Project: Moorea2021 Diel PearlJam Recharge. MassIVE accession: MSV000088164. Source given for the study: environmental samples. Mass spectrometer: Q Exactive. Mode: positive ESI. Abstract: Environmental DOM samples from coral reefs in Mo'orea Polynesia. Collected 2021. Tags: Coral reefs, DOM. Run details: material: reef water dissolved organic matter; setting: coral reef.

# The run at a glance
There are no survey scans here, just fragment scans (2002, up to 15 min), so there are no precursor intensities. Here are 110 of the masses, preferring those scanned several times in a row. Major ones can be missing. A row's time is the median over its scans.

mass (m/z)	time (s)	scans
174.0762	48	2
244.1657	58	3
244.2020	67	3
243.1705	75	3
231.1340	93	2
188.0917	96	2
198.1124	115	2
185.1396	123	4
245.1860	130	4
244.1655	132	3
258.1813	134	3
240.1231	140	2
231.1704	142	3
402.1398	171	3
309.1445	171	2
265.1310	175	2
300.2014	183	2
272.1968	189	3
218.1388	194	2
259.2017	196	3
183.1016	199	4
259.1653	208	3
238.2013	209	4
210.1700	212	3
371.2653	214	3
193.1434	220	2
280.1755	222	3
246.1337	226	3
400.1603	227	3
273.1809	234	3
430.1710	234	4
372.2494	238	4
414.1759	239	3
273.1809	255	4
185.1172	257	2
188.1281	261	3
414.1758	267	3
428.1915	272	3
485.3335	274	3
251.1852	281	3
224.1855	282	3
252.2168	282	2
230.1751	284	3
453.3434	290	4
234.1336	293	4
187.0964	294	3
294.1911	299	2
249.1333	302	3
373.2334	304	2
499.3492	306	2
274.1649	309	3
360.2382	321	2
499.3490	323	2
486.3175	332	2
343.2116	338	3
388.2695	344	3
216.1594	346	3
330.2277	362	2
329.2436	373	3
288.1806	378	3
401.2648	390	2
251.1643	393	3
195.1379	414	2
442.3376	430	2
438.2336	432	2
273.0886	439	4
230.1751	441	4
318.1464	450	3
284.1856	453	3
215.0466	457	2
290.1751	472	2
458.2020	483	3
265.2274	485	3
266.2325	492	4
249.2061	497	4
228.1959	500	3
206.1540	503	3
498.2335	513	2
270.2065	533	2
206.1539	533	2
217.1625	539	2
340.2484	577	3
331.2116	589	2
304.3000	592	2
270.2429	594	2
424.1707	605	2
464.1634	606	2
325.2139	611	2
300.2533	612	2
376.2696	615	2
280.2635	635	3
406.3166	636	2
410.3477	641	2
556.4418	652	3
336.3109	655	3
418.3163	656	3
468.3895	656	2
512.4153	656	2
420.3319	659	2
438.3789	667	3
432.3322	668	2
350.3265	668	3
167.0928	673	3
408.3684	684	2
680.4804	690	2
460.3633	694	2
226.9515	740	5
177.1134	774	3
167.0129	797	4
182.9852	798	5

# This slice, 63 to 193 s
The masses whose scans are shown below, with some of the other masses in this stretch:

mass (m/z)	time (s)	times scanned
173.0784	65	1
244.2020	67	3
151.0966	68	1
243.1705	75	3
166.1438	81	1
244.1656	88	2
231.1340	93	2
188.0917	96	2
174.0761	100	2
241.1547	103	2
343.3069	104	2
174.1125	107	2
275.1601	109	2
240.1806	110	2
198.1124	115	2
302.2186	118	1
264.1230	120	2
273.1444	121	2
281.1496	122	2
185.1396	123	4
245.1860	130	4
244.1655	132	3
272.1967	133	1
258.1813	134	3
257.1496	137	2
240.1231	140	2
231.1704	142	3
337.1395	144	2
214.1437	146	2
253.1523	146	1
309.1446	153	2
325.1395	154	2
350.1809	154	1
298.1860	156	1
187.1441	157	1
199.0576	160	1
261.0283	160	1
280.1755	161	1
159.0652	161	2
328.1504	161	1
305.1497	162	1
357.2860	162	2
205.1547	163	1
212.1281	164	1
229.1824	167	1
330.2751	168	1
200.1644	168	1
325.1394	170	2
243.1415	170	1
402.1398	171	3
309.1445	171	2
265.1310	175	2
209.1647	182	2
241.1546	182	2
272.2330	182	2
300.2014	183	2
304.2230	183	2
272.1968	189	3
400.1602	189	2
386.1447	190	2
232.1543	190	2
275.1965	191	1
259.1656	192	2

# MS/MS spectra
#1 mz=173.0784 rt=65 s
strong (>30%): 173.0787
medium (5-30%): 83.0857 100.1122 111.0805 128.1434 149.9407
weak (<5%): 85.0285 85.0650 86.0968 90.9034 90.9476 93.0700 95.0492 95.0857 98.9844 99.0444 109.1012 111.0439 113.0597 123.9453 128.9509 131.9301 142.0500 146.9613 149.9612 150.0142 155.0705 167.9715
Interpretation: Best ion formula, uncertain: C6H14NaO4+.

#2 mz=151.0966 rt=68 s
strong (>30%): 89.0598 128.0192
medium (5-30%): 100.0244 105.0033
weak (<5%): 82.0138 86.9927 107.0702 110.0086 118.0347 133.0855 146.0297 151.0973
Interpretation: Likely Triethylene glycol, OCCOCCOCCO (C6H14O4, [M+H]+). Class: Organooxygen compounds.
Peaks: 89.0598 C4H9O2+ (piece *CCOCCO); 151.0973 C6H15O4+ (precursor)
Chance of each structure for C6H14O4 [M+H]+: Triethylene glycol, OCCOCCOCCO: 80%; other: 20%

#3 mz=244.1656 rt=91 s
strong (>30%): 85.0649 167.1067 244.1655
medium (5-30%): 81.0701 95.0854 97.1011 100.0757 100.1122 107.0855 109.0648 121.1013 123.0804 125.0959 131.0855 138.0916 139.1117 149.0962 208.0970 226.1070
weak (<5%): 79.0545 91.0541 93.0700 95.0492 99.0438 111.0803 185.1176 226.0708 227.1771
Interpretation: Best ion formula, uncertain: C11H22N3O3+.
Peaks: 79.0545 C6H7+ (loss of C5H15N3O3); 81.0701 C6H9+ (loss of C5H13N3O3); 85.0649 C5H9O+ (loss of C6H13N3O2); 91.0541 C7H7+; 93.0700 C7H9+ (loss of C4H13N3O3); 95.0854 C7H11+ (loss of C4H11N3O3); 97.1011 C7H13+ (loss of C4H9N3O3); 100.0757 C5H10NO+ (loss of C6H12N2O2); 100.1122 C6H14N+ (loss of C5H8N2O3); 107.0855 C8H11+ (loss of C3H11N3O3); 109.0648 C7H9O+ (loss of C4H13N3O2); 121.1013 C9H13+ (loss of C2H9N3O3); 123.0804 C8H11O+ (loss of C3H11N3O2); 125.0959 C8H13O+ (loss of C3H9N3O2); 131.0855 C10H11+; 138.0916 C8H12NO+ (loss of C3H10N2O2); 139.1117 C9H15O+ (loss of C2H7N3O2); 149.0962 C10H13O+; 167.1067 C10H15O2+ (loss of CH7N3O); 244.1655 C11H22N3O3+ (precursor)

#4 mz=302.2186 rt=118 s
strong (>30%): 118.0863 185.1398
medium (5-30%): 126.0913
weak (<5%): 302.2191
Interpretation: Small ions: 126.0913 C7H12NO+. Formula: undetermined. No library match.

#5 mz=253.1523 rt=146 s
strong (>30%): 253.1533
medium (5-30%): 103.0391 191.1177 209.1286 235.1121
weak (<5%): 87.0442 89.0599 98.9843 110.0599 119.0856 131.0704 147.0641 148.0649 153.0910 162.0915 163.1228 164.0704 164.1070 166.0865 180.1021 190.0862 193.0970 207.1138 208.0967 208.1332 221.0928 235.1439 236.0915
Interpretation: Ion formula C11H22N2NaO3+; adduct and structure open. Another ion of the same compound would help confirm this.

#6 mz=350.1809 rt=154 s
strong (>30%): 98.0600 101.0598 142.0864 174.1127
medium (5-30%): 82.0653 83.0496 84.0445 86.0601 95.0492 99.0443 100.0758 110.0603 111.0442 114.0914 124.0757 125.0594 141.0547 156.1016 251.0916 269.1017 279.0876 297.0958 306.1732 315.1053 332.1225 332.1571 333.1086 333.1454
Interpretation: Ranked ion formulas (unconfirmed): C15H28NO8+ 0.69. Under C15H28NO8+: fragment formulas: 269.1017 C13H17O6+, 251.0916 C13H15O5+, 174.1127 C8H16NO3+, 156.1016 C8H14NO2+, 141.0547 C7H9O3+, 125.0594 C7H9O2+, 111.0442 C6H7O2+, 101.0598 C5H9O2+, 99.0443 C5H7O2+, 95.0492 C6H7O+, 83.0496 C5H7O+. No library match.

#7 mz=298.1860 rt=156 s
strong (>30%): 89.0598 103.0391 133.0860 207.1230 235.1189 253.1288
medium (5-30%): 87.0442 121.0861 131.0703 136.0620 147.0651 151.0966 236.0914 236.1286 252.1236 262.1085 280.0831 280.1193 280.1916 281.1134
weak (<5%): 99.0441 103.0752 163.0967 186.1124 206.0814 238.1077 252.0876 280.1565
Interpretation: C12H28NO7+; most likely C12H24O7 as [M+NH4]+. No structure assigned.
Peaks: 87.0442 C4H7O2+; 89.0598 C4H9O2+; 99.0441 C5H7O2+; 103.0391 C4H7O3+; 103.0752 C5H11O2+ (loss of C7H17NO5); 121.0861 C5H13O3+ (loss of C7H15NO4); 131.0703 C6H11O3+; 133.0860 C6H13O3+ (loss of C6H15NO4); 147.0651 C6H11O4+; 151.0966 C6H15O4+ (loss of C6H13NO3); 163.0967 C7H15O4+ (loss of C5H13NO3); 186.1124 C9H16NO3+; 207.1230 C9H19O5+ (loss of C3H9NO2); 253.1288 C10H21O7+ (loss of C2H7N)
Chance of each structure for C12H24O7 [M+NH4]+: CCOC(=O)COCCOCCOCCOCCO: 26%; other: 74%

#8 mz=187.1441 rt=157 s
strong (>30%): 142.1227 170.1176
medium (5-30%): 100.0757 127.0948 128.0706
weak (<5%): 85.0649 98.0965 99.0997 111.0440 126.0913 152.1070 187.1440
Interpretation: [M+H]+ of C9H18N2O2; best candidate, uncertain: N'-propylhexanediamide, CCCNC(=O)CCCCC(N)=O. Class: Fatty Acyls.
Peaks: 100.0757 C5H10NO+ (loss of C4H9NO); 128.0706 C6H10NO2+ (loss of C3H9N); 142.1227 C8H16NO+ (loss of CH3NO); 170.1176 C9H16NO2+ (loss of NH3); 187.1440 C9H19N2O2+ (precursor)
Chance of each structure for C9H18N2O2 [M+H]+: N'-propylhexanediamide, CCCNC(=O)CCCCC(N)=O: 57%; other: 43%

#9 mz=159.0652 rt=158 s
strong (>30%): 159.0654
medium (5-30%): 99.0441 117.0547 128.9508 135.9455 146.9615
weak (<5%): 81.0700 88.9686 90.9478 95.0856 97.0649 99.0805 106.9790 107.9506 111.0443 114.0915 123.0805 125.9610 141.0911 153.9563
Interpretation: C7H11O4+; most likely C7H10O4 as [M+H]+. No structure assigned.

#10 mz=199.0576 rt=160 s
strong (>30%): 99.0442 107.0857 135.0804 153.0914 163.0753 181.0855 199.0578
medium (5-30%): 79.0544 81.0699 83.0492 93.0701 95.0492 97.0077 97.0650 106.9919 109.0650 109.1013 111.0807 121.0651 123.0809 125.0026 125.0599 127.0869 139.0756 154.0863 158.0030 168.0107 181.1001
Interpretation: Best ion formula, uncertain: C7H12NaO5+. Another ion of the same compound would help confirm this. Some main peaks are unassigned, so the spectrum may be mixed.

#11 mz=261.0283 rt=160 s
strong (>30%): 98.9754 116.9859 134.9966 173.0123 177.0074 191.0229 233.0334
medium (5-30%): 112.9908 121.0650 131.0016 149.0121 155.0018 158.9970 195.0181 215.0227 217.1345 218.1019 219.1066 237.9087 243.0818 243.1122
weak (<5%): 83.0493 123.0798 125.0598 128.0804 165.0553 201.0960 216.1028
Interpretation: Probably not a sample metabolite as such: calcium adduct ion, CaC8H13O7+.

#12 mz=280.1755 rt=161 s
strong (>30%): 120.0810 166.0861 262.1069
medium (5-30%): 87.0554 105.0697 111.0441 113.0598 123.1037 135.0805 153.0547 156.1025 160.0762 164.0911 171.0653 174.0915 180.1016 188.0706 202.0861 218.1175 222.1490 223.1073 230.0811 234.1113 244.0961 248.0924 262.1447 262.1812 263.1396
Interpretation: Best ion formula, uncertain: C12H26NO6+. Another ion of the same compound would help confirm this.

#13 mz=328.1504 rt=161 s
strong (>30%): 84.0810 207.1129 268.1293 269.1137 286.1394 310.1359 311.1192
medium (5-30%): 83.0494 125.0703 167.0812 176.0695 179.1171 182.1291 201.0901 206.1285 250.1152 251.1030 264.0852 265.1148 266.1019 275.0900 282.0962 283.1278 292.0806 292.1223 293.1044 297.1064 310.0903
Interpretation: Mass differences fit C2H2O to 286.1394, CH3NO to 283.1278, C2H4O2 to 268.1293, C8H13NO5 to 125.0703. Small ions: 167.0812 C8H11N2O2+, 84.0810 C5H10N+, 83.0494 C5H7O+. Formula: undetermined. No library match.

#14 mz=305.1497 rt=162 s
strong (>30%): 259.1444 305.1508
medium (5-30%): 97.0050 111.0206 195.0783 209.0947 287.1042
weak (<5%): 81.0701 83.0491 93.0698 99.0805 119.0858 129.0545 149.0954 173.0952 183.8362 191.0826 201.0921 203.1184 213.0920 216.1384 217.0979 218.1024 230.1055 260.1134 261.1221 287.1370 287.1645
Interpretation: Best ion formula, uncertain: C16H21N2O4+. A better scan would help confirm this.

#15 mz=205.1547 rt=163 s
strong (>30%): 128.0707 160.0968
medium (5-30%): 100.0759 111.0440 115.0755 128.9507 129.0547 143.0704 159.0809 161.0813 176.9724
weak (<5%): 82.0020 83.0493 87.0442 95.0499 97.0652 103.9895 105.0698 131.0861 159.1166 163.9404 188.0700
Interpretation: C9H21N2O3+; most likely C9H17NO3 as [M+NH4]+. No structure assigned.
Peaks: 97.0652 C6H9O+; 100.0759 C5H10NO+ (loss of C4H11NO2); 111.0440 C6H7O2+; 115.0755 C6H11O2+ (loss of C3H10N2O); 128.0707 C6H10NO2+; 160.0968 C7H14NO3+ (loss of C2H7N)
Chance of each structure for C9H17NO3 [M+NH4]+: 7-(dimethylamino)-7-oxoheptanoic acid, CN(C)C(=O)CCCCCC(=O)O: 17%; other: 83%

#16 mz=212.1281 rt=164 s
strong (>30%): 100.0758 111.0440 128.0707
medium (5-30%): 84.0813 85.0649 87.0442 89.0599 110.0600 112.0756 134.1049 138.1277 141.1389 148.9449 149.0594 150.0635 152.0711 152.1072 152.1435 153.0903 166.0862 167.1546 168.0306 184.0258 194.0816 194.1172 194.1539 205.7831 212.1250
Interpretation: C11H18NO3+; most likely C11H17NO3 as [M+H]+. No structure assigned.
Peaks: 84.0813 C5H10N+ (loss of C6H8O3); 85.0649 C5H9O+ (loss of C6H9NO2); 87.0442 C4H7O2+ (loss of C7H11NO); 100.0758 C5H10NO+ (loss of C6H8O2); 110.0600 C6H8NO+ (loss of C5H10O2); 111.0440 C6H7O2+ (loss of C5H11NO); 112.0756 C6H10NO+ (loss of C5H8O2); 128.0707 C6H10NO2+ (loss of C5H8O); 138.1277 C9H16N+ (loss of C2H2O3); 149.0594 C9H9O2+; 152.0711 C8H10NO2+ (loss of C3H8O); 152.1072 C9H14NO+ (loss of C2H4O2); 153.0903 C9H13O2+ (loss of C2H5NO); 166.0862 C9H12NO2+ (loss of C2H6O); 194.1172 C11H16NO2+ (loss of H2O)

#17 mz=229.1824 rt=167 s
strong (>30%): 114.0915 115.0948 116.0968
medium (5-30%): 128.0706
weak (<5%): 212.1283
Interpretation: Possibly a dimer of the ion at 115.0948. Formula: undetermined. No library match.

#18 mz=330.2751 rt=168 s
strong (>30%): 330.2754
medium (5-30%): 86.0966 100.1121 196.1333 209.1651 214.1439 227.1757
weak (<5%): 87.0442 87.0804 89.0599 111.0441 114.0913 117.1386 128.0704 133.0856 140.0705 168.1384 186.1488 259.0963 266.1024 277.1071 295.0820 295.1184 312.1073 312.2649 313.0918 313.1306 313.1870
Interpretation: C17H36N3O3+; most likely C17H35N3O3 as [M+H]+. No structure assigned.
Peaks: 86.0966 C5H12N+; 87.0804 C5H11O+; 100.1121 C6H14N+; 111.0441 C6H7O2+; 114.0913 C6H12NO+; 117.1386 C6H17N2+; 128.0704 C6H10NO2+; 140.0705 C7H10NO2+; 168.1384 C10H18NO+ (loss of C7H18N2O2); 186.1488 C10H20NO2+ (loss of C7H16N2O); 214.1439 C11H20NO3+ (loss of C6H16N2); 227.1757 C12H23N2O2+ (loss of C5H13NO); 312.2649 C17H34N3O2+ (loss of H2O); 330.2754 C17H36N3O3+ (precursor)

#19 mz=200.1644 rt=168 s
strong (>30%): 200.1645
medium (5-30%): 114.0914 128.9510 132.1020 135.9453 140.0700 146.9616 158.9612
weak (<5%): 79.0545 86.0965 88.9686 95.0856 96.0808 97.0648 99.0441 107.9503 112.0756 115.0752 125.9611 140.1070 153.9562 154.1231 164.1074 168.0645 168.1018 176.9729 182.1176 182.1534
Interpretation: C11H22NO2+; most likely C11H21NO2 as [M+H]+. No structure assigned.

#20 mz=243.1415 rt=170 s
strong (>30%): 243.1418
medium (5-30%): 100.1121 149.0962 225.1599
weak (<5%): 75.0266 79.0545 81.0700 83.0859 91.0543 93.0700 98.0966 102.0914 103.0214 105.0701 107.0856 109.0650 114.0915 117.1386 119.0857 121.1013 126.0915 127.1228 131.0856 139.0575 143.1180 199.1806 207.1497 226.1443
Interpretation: Small ions: 143.1180 C7H15N2O+, 121.1013 C9H13+, 117.1386 C6H17N2+, 114.0915 C6H12NO+, 107.0856 C8H11+, 102.0914 C5H12NO+, 93.0700 C7H9+, 83.0859 C6H11+, 81.0700 C6H9+, 79.0545 C6H7+. Formula: undetermined. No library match.

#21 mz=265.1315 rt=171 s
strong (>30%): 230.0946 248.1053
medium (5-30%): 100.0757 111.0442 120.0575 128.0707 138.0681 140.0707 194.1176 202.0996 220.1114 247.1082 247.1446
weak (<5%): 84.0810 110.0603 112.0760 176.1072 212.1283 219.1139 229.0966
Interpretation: Mass differences fit NH3 to 248.1053, H2O + NH3 to 230.0946. Ranked ion formulas (unconfirmed): C10H22N2O4P+ 0.76; C12H22KN2O2+ 0.08. The first would be C10H21N2O4P as [M+H]+. Under C10H22N2O4P+: fragments: 248.1053 C10H19NO4P+, 230.0946 C10H17NO3P+, 112.0760 C6H10NO+, 100.0757 C5H10NO+. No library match.

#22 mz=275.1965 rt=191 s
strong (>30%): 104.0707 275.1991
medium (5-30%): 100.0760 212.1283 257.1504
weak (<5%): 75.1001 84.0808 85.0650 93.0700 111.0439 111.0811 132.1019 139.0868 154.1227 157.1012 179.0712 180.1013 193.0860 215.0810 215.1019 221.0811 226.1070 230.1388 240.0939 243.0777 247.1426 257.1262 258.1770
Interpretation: Small ions: 104.0707 C4H10NO2+, 100.0760 C5H10NO+. Ranked ion formulas (unconfirmed): C13H27N2O4+ 0.29. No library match.

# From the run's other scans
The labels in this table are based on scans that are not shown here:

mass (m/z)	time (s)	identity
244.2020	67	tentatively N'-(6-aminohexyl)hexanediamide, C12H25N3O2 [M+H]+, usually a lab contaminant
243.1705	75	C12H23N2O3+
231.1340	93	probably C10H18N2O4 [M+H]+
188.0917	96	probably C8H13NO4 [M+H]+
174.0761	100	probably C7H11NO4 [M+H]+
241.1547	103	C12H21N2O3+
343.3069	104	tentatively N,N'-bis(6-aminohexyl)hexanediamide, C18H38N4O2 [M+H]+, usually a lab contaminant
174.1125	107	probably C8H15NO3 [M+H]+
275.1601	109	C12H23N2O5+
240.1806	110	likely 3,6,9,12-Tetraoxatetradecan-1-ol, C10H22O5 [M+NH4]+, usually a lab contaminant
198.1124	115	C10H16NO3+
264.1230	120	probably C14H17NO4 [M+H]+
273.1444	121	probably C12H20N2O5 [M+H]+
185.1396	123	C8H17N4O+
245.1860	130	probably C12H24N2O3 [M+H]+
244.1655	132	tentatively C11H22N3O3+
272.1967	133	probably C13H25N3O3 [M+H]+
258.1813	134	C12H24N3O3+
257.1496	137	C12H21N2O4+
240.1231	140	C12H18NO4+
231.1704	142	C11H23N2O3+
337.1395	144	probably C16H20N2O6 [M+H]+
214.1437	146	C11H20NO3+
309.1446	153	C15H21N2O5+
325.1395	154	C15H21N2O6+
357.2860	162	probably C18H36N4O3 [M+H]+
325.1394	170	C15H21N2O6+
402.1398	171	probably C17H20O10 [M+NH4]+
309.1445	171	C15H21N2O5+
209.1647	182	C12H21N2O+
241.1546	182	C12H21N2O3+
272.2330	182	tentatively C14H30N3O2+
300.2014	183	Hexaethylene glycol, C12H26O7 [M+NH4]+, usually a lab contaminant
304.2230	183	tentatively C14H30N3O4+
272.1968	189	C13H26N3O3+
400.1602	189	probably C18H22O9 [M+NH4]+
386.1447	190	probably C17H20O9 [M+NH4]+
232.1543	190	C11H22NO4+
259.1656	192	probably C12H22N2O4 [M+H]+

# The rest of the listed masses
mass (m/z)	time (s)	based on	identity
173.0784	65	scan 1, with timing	probably [M+Na]+ of the molecule that gives 151.0966 (likely Triethylene glycol), usually a lab contaminant
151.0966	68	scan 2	likely Triethylene glycol, C6H14O4 [M+H]+, usually a lab contaminant
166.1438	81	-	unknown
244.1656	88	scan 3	tentatively C11H22N3O3+
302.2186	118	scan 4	unknown
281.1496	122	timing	probably [M+NH4]+ of the molecule that gives 264.1230 (C14H17NO4)
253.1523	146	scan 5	probably C11H22N2NaO3+
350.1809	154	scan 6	unknown
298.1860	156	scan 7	probably C12H24O7 [M+NH4]+
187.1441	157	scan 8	tentatively N'-propylhexanediamide, C9H18N2O2 [M+H]+, usually a lab contaminant
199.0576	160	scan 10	tentatively C7H12NaO5+ (the spectrum may be mixed)
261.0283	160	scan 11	probably a calcium adduct ion
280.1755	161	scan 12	tentatively C12H26NO6+
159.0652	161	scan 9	probably C7H10O4 [M+H]+
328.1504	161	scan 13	unknown
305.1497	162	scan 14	tentatively C16H21N2O4+
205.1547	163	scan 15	probably C9H17NO3 [M+NH4]+
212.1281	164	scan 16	probably C11H17NO3 [M+H]+
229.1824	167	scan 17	unknown
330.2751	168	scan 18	probably C17H35N3O3 [M+H]+
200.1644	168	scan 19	probably C11H21NO2 [M+H]+
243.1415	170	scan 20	unknown
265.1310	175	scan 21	unknown
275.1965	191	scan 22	unknown

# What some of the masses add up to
- At 68 s, 2 masses probably come from one molecule, likely Triethylene glycol (C6H14O4), usually a lab contaminant: 151.0966 [M+H]+ and 173.0784 [M+Na]+.
- At 120 s, 2 masses probably come from one molecule, C14H17NO4: 264.1230 [M+H]+ and 281.1496 [M+NH4]+.